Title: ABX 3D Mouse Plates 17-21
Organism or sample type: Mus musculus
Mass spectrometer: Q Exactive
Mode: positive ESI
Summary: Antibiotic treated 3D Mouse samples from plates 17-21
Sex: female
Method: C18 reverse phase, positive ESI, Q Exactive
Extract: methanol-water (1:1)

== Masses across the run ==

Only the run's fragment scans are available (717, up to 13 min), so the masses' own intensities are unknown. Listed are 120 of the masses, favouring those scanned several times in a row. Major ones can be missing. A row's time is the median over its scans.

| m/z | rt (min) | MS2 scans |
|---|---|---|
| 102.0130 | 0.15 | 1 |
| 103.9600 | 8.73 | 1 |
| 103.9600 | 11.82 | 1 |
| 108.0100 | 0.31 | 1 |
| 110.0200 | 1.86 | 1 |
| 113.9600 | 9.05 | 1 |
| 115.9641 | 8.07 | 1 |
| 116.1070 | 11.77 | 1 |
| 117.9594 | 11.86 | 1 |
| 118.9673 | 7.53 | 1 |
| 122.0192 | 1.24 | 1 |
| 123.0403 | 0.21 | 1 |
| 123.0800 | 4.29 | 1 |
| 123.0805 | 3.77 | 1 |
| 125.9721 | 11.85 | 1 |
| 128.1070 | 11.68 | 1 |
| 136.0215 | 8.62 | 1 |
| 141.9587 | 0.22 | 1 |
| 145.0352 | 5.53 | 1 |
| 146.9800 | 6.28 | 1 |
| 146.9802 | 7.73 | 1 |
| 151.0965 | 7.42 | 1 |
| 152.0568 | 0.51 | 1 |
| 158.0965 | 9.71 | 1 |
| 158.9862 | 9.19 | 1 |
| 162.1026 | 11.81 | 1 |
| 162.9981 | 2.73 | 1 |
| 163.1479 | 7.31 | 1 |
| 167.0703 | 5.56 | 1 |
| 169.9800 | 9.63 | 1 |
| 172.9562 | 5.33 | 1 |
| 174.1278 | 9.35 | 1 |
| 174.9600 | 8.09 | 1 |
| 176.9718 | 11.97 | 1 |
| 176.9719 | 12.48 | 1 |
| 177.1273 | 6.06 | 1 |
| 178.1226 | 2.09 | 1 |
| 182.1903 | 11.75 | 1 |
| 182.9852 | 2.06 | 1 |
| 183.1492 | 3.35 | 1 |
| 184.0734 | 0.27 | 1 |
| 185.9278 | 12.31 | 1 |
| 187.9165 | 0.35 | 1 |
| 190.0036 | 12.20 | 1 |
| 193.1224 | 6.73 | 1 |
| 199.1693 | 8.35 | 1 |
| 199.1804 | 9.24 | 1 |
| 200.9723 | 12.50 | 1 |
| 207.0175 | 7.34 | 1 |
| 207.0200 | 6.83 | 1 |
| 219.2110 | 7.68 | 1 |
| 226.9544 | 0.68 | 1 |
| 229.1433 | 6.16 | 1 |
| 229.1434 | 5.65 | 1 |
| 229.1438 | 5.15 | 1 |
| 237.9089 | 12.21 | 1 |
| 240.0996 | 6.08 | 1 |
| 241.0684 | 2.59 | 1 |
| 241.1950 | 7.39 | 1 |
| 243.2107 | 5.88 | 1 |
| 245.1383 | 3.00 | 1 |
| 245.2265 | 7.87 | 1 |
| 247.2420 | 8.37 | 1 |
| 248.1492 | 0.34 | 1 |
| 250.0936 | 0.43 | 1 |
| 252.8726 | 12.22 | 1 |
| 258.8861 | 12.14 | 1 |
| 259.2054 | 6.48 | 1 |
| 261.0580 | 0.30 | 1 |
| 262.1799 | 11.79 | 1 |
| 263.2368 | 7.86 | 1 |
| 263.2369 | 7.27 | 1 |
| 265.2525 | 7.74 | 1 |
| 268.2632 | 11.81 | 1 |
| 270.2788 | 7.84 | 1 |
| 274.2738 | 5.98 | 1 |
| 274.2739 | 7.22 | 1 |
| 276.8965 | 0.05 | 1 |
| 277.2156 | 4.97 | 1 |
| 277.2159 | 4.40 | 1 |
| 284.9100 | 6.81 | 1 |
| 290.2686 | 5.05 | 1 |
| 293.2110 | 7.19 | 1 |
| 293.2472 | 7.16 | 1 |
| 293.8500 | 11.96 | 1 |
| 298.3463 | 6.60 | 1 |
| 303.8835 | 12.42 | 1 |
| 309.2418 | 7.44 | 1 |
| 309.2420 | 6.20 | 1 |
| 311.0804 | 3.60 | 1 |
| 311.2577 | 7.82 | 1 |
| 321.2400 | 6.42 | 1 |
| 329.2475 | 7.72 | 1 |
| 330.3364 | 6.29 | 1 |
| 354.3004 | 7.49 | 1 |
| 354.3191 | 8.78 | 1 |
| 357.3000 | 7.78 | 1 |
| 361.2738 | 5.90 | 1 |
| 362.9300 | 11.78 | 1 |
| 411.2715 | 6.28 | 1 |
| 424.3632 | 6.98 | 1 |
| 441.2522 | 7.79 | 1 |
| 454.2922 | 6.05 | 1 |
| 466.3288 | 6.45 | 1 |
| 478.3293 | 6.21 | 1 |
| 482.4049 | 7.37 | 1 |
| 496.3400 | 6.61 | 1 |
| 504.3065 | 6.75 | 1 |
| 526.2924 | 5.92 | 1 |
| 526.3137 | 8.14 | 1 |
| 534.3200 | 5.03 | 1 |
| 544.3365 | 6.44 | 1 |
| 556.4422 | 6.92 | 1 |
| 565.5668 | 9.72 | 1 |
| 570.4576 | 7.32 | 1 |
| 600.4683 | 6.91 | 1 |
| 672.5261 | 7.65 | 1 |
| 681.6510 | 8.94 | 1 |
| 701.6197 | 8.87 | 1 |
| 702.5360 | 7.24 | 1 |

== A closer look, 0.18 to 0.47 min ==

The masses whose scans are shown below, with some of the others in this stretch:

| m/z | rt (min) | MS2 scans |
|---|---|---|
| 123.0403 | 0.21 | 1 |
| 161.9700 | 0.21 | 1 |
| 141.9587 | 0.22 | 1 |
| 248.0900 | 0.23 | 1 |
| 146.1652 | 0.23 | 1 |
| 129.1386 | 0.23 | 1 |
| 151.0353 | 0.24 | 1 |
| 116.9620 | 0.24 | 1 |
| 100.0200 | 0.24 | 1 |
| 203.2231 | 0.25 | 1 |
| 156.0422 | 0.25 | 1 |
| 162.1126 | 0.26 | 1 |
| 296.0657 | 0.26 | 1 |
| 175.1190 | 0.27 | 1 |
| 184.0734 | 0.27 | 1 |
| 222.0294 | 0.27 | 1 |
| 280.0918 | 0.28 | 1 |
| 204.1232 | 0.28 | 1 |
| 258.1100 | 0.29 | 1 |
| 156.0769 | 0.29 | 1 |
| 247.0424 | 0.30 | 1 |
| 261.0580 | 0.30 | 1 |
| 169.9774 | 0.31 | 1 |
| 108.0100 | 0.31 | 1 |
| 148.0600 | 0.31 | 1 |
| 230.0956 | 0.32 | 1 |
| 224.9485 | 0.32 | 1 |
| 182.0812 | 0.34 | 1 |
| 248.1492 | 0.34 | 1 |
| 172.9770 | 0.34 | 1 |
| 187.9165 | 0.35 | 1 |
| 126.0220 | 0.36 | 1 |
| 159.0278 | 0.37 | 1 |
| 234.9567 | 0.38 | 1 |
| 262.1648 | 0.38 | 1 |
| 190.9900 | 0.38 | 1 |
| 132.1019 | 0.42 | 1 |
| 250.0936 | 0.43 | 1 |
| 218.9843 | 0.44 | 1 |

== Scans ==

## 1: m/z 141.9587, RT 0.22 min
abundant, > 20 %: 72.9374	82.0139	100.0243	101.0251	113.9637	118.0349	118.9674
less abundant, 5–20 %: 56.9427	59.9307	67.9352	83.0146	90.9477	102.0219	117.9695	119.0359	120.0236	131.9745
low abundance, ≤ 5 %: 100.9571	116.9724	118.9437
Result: Likely inorganic or metal-containing ion. Estimated probability 0.80.

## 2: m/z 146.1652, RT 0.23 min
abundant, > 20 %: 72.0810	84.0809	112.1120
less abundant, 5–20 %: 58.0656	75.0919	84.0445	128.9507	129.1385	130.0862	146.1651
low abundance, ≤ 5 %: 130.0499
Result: spermidine, C7H19N3, [M+H]+, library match (level 2). SMILES C(N)CCCNCCCN Stereochemistry is not determined.
Peaks:
  58.0656 = C3H8N+
  72.0810 = C4H10N+ from *CCCCN
  75.0919 = C3H11N2+
  129.1385 = C7H17N2+
  146.1651 = C7H20N3+ (precursor)

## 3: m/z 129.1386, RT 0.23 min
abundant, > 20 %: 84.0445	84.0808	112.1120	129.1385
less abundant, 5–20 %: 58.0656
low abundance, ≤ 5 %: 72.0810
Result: Appears at about the same time as scan 2, and together they fit one molecule, C7H19N3, as [M+H]+ there and [M+H-NH3]+ here. That would make the ion C7H17N2+.
Peaks:
  58.0656 = C3H8N+
  72.0810 = C4H10N+
  84.0808 = C5H10N+
  112.1120 = C7H14N+
  129.1385 = C7H17N2+ (precursor)

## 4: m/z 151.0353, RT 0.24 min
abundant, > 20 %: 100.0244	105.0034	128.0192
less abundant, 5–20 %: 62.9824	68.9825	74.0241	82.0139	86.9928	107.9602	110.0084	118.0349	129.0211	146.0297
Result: Probably not a sample metabolite as such: magnesium adduct ion, MgC5H7N2O2+. A better scan would help confirm this. Estimated probability 0.77.

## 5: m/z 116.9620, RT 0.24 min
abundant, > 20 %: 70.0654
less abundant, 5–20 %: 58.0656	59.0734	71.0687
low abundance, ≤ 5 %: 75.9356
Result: Likely inorganic or metal-containing ion. A better scan would help confirm this. Estimated probability 0.78.

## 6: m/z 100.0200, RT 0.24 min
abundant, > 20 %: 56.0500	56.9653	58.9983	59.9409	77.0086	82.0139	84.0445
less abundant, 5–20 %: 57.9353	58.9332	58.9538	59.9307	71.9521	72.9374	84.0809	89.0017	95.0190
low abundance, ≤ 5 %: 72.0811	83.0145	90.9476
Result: No confident match or formula.

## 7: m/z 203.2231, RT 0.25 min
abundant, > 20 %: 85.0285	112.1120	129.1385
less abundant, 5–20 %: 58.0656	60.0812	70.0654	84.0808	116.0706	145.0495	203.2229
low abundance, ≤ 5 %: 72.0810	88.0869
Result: C10H26N4, seen as [M+H]+; assigned to Spermine, NCCCNCCCCNCCCN. Much of the strong signal is not assigned to this ion.

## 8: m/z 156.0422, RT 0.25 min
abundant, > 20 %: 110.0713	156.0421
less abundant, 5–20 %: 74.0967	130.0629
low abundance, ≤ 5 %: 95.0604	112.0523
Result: Likely inorganic or metal-containing ion. A better scan would help confirm this. Estimated probability 0.78.

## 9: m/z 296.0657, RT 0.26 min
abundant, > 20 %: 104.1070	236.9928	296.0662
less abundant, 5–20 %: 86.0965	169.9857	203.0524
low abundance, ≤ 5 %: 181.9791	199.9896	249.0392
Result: [M+K]+ of C8H20NO6P, probably Glycero-3-phosphocholine, C[N+](C)(C)CCOP(=O)([O-])OCC(O)CO. Estimated probability 0.82.
Peaks:
  86.0965 = C5H12N+
  104.1070 = C5H14NO+ choline
  236.9928 = C5H11KO6P+ from *CCOP(=O)([O-])OCC(O)CO
  296.0662 = C8H20KNO6P+ (precursor)
Structure candidates for C8H20NO6P [M+K]+, most likely first:
  Glycero-3-phosphocholine, C[N+](C)(C)CCOP(=O)([O-])OCC(O)CO 0.82
  none of these 0.18

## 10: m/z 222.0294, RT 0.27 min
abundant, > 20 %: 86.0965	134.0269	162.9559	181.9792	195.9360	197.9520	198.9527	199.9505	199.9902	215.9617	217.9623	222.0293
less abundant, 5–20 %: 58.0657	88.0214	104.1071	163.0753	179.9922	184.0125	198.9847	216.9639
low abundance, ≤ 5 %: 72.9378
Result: Best ion formula, uncertain: C5H14KNO4P+. Much of the strong signal is not assigned to this ion.

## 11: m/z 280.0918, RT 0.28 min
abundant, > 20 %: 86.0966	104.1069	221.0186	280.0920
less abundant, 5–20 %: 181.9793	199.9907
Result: Appears at about the same time as scan 9, and together they fit one molecule, C8H20NO6P, as [M+K]+ there and [M+Na]+ here. C8H20NO6P, seen as [M+Na]+; assigned to Glycero-3-phosphocholine, C[N+](C)(C)CCOP(=O)([O-])OCC(O)CO. Estimated probability 0.97.
Peaks:
  86.0966 = C5H12N+
  104.1069 = C5H14NO+ choline
  221.0186 = C5H11NaO6P+ from *CCOP(=O)([O-])OCC(O)CO
  280.0920 = C8H20NNaO6P+ (precursor)
Structure candidates for C8H20NO6P [M+Na]+, most likely first:
  Glycero-3-phosphocholine, C[N+](C)(C)CCOP(=O)([O-])OCC(O)CO 0.97
  none of these 0.03

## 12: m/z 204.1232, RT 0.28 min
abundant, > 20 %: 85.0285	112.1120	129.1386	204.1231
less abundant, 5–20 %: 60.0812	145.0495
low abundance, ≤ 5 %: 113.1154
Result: [M]+ of C9H18NO4; a weak lead is Acetylcarnitine, CC(=O)OC(CC(=O)O)C[N+](C)(C)C or something close to it. Estimated probability 0.70.
Peaks:
  60.0812 = C3H10N+
  85.0285 = C4H5O2+
  112.1120 = C7H14N+
  145.0495 = C6H9O4+
  204.1231 = C9H18NO4+ (precursor)

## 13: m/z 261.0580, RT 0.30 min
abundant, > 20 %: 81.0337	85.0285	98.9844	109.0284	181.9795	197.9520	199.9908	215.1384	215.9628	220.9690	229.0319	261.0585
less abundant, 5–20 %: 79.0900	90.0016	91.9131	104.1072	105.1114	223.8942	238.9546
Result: Best ion formula, uncertain: C8H14NaO8+. A better scan would help confirm this.

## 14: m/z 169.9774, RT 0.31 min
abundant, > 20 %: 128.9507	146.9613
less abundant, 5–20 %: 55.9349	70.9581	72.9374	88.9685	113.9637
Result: Likely inorganic or metal-containing ion. Estimated probability 0.80.

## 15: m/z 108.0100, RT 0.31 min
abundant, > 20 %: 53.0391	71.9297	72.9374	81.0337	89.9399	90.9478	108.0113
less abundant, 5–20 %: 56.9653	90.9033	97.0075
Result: No annotation.

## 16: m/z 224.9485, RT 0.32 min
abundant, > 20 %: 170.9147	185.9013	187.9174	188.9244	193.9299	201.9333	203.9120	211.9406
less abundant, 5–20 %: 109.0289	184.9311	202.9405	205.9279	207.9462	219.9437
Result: Likely inorganic or metal-containing ion. Estimated probability 0.80.

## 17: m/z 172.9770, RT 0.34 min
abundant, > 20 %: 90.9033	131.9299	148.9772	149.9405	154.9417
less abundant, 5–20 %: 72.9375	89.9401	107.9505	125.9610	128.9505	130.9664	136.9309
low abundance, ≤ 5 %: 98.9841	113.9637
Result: Likely inorganic or metal-containing ion. Estimated probability 0.80.

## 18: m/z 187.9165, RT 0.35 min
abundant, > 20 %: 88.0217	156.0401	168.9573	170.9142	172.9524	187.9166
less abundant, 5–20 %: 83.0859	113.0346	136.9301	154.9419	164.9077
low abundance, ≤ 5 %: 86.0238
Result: Unknown.

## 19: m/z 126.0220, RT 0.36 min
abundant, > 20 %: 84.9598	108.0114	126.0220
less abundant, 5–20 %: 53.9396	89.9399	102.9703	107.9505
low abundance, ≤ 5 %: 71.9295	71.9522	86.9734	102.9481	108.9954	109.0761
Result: C2H7NO3S, seen as [M+H]+; assigned to Taurine, NCCS(=O)(=O)O.

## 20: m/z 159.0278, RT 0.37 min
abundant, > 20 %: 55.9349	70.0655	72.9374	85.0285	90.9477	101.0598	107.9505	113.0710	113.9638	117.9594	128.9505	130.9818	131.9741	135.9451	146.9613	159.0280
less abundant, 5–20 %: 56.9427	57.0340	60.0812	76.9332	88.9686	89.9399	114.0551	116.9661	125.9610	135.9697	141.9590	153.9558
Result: Likely inorganic or metal-containing ion. Estimated probability 0.80.

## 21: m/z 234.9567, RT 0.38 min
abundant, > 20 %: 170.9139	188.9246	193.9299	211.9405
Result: Likely inorganic or metal-containing ion. Estimated probability 0.80.

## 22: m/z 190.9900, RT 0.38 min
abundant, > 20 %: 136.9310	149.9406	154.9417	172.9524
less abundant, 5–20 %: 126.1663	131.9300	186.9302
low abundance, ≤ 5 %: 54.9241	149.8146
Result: Likely inorganic or metal-containing ion. Estimated probability 0.65.

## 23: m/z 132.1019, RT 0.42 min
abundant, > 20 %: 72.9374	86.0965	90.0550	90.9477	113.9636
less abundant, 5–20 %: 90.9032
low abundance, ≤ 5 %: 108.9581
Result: C6H14NO2+; most likely C6H13NO2 as [M+H]+. No structure assigned. Much of the strong signal is not assigned to this ion.

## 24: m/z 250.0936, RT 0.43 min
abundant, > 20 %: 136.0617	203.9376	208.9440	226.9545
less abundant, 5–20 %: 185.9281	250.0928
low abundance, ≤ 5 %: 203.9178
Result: Best ion formula, uncertain: C10H12N5O3+. A better scan would help confirm this. Much of the strong signal is not assigned to this ion.

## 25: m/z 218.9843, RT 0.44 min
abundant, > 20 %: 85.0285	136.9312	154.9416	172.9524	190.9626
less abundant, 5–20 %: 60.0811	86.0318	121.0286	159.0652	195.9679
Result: Likely inorganic or metal-containing ion. Estimated probability 0.80.

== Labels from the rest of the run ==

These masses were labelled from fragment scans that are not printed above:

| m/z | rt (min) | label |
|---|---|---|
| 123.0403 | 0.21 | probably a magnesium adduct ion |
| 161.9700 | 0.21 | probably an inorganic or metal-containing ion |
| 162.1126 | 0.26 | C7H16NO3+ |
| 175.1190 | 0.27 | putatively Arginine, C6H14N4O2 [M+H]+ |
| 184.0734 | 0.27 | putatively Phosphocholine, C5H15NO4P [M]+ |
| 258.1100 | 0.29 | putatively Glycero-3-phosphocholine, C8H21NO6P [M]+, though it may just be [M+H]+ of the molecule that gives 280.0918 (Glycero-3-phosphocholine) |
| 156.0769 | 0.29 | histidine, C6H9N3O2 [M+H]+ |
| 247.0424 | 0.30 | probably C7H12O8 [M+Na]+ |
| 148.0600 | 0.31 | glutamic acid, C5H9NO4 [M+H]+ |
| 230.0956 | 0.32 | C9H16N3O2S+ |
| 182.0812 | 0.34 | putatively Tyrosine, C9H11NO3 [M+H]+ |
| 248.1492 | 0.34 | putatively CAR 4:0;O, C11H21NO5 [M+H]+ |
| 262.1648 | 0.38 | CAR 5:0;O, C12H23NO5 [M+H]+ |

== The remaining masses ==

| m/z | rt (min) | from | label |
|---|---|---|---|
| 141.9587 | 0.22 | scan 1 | probably an inorganic or metal-containing ion |
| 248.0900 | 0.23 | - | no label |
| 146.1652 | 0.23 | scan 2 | putatively spermidine, C7H19N3 [M+H]+ |
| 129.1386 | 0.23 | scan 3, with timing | probably [M+H-NH3]+ of the molecule that gives 146.1652 (putatively spermidine) |
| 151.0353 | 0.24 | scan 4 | probably a magnesium adduct ion |
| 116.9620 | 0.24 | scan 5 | probably an inorganic or metal-containing ion |
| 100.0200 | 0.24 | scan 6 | no label |
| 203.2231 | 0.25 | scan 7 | likely Spermine, C10H26N4 [M+H]+ (the spectrum may be mixed) |
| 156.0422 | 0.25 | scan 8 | probably an inorganic or metal-containing ion |
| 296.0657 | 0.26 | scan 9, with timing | probably [M+K]+ of the molecule that gives 280.0918 (Glycero-3-phosphocholine) |
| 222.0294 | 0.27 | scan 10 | tentatively C5H14KNO4P+ (the spectrum may be mixed) |
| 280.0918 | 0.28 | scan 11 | Glycero-3-phosphocholine, C8H20NO6P [M+Na]+ |
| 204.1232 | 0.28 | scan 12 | tentatively Acetylcarnitine or an isomer, C9H18NO4 [M]+ |
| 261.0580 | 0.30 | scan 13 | tentatively C8H14NaO8+ |
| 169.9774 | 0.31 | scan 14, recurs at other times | probably an inorganic or metal-containing ion (perhaps background, or a peak's tail) |
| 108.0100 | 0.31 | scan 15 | no label |
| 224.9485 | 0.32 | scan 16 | probably an inorganic or metal-containing ion |
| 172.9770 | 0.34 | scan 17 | probably an inorganic or metal-containing ion |
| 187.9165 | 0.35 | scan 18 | no label |
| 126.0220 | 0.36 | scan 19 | likely Taurine, C2H7NO3S [M+H]+ |
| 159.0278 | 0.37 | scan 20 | probably an inorganic or metal-containing ion |
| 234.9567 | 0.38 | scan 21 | probably an inorganic or metal-containing ion |
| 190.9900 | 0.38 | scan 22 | probably an inorganic or metal-containing ion |
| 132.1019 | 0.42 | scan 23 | probably C6H13NO2 [M+H]+ (the spectrum may be mixed) |
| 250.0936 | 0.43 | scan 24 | tentatively C10H12N5O3+ (the spectrum may be mixed) |
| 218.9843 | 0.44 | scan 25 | probably an inorganic or metal-containing ion |

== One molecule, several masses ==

- At 0.23 min, 2 masses probably come from one molecule, putatively spermidine (C7H19N3): 146.1652 [M+H]+ and 129.1386 [M+H-NH3]+.
- At 0.28 min, 2 masses probably come from one molecule, Glycero-3-phosphocholine (C8H20NO6P): 280.0918 [M+Na]+ and 296.0657 [M+K]+.